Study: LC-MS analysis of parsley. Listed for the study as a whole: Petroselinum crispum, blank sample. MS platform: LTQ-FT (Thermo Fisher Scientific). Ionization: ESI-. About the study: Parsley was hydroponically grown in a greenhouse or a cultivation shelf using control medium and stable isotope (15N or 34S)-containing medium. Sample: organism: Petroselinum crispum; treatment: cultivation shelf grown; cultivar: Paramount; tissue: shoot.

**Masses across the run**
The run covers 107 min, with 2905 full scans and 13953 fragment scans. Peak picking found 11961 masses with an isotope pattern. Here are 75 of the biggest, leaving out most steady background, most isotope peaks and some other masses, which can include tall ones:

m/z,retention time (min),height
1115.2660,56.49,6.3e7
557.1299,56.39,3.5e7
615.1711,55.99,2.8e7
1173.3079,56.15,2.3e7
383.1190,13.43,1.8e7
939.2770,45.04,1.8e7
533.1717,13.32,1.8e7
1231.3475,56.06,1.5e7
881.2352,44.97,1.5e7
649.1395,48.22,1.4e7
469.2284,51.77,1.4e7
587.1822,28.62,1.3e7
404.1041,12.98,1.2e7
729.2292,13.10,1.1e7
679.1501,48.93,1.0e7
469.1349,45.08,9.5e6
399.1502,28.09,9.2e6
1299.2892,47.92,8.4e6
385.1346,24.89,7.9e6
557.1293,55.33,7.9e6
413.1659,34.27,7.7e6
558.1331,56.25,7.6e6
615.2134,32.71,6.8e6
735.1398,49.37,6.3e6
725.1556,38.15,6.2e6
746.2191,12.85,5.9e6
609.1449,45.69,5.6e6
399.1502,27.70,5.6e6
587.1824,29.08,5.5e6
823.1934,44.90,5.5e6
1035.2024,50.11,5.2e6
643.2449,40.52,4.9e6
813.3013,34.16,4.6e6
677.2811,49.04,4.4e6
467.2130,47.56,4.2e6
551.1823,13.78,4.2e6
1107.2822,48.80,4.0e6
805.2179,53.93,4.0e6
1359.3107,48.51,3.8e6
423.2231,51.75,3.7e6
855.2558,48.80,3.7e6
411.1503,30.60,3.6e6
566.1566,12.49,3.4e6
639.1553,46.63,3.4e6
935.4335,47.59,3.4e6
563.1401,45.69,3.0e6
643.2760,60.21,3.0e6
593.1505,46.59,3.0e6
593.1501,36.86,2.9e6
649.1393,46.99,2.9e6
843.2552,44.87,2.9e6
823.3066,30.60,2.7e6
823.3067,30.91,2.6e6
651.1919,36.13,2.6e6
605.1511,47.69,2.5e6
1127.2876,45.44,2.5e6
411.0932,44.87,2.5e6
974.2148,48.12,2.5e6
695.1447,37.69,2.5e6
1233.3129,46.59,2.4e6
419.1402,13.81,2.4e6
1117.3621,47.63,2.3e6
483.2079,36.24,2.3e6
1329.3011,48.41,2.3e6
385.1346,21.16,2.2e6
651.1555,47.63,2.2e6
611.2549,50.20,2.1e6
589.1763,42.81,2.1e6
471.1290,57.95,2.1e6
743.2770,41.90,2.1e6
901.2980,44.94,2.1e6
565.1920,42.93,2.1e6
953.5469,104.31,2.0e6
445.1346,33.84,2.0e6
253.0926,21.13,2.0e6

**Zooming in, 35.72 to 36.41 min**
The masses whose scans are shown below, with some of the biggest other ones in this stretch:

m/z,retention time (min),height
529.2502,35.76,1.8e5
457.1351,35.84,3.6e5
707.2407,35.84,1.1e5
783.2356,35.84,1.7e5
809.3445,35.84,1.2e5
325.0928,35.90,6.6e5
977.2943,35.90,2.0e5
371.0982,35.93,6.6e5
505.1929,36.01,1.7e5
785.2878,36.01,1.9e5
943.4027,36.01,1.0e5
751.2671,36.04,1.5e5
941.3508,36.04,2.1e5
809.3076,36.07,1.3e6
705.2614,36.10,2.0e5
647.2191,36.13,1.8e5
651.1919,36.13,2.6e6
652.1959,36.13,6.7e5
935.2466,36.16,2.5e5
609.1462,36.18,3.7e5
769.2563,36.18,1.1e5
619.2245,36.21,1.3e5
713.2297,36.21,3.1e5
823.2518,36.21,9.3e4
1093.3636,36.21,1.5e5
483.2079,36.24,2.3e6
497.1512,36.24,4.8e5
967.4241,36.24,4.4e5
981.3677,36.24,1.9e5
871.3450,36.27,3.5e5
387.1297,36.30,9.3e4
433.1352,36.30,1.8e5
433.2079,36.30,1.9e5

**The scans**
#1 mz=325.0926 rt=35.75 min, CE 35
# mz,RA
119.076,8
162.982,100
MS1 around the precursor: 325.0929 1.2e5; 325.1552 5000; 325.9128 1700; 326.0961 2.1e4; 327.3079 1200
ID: Tentative composition C15H17O8-. This ion alone may not settle the call. Much of the strong signal is not assigned to this ion.

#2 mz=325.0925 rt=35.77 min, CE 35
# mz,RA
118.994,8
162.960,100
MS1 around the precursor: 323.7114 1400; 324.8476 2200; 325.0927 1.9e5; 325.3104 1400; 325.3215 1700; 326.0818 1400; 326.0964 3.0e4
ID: Tentative composition C15H17O8-. This ion alone may not settle the call. Much of the strong signal is not assigned to this ion.

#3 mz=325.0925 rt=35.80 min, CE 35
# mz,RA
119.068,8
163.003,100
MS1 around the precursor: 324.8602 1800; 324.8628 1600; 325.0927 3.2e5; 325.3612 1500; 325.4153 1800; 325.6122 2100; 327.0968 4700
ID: Tentative composition C15H17O8-. This ion alone may not settle the call. Confidence 0.73.

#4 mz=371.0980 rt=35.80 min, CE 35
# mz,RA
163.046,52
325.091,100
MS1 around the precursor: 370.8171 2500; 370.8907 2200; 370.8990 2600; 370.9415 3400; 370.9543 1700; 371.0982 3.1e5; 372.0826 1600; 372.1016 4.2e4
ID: Tentative composition C16H19O10-. A better scan would help confirm this.

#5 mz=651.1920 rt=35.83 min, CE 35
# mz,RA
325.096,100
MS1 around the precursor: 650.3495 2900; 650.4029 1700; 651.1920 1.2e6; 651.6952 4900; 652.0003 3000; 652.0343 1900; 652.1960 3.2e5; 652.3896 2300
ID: Ion formula C30H35O16-; adduct and structure open. A better scan would help confirm this.

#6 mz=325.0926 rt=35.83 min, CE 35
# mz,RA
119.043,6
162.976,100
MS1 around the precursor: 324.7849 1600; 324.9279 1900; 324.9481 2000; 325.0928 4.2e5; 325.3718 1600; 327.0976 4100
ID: Tentative composition C15H17O8-. This ion alone may not settle the call. Much of the strong signal is not assigned to this ion.

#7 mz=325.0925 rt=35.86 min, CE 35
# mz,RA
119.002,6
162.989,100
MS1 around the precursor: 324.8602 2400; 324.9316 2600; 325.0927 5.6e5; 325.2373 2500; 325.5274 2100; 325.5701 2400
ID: Tentative composition C15H17O8-. This ion alone may not settle the call. Confidence 0.73.
Peaks:
m/z 162.989 C4H3O7-

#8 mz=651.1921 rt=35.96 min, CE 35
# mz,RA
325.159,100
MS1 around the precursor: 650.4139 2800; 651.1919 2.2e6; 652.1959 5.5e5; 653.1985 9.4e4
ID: Tentative composition C30H35O16-. A better scan would help confirm this. Confidence 0.83.
Peaks:
m/z 325.159 C24H21O-

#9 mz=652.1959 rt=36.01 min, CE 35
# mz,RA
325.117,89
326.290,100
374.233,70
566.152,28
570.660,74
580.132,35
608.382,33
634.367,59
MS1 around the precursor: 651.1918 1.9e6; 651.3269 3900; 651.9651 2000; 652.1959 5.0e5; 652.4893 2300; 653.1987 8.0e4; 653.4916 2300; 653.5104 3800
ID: Tentative composition C30H35O16-. What was isolated is the M+1 isotope of that ion.

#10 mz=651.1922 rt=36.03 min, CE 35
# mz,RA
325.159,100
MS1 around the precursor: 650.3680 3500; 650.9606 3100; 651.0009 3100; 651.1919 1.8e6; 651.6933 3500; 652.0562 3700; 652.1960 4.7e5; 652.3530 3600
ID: Tentative composition C30H35O16-. A better scan would help confirm this. Confidence 0.86.
Peaks:
m/z 325.159 C24H21O-

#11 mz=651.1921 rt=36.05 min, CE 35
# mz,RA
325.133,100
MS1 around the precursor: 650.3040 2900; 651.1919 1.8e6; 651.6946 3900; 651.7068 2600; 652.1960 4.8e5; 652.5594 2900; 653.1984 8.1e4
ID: Tentative composition C30H35O16-. A better scan would help confirm this. Much of the strong signal is not assigned to this ion.

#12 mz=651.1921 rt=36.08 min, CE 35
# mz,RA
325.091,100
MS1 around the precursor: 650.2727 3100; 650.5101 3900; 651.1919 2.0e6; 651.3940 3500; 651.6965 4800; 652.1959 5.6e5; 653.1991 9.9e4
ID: Tentative composition C30H35O16-. A better scan would help confirm this.

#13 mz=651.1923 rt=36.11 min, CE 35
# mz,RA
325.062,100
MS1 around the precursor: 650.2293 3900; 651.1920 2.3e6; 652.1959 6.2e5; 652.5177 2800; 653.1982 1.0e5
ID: Ion formula C30H35O16-; adduct and structure open. A better scan would help confirm this. Confidence 0.93.

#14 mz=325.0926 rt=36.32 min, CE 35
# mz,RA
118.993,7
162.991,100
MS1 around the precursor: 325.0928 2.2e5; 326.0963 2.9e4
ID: Tentative composition C15H17O8-. This ion alone may not settle the call. Much of the strong signal is not assigned to this ion.

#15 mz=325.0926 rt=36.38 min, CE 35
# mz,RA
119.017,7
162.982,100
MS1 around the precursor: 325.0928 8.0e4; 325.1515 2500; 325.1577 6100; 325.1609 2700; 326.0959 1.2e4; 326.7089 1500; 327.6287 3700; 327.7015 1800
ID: Tentative composition C15H17O8-. This ion alone may not settle the call. Much of the strong signal is not assigned to this ion.

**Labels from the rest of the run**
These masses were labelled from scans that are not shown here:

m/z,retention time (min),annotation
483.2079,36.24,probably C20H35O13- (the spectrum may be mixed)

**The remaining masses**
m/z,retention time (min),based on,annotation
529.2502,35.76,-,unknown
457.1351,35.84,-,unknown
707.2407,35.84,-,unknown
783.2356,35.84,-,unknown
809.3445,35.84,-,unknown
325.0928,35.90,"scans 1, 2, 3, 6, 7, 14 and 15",tentatively C15H17O8- (the spectrum may be mixed)
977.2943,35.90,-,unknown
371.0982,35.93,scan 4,tentatively C16H19O10-
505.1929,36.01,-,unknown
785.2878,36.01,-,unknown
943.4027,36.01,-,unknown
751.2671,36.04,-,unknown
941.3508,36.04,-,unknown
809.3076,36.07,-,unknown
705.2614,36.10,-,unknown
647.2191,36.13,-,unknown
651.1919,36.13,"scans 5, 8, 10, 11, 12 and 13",probably C30H35O16-
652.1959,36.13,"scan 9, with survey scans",probably an isotope peak of 651.1919
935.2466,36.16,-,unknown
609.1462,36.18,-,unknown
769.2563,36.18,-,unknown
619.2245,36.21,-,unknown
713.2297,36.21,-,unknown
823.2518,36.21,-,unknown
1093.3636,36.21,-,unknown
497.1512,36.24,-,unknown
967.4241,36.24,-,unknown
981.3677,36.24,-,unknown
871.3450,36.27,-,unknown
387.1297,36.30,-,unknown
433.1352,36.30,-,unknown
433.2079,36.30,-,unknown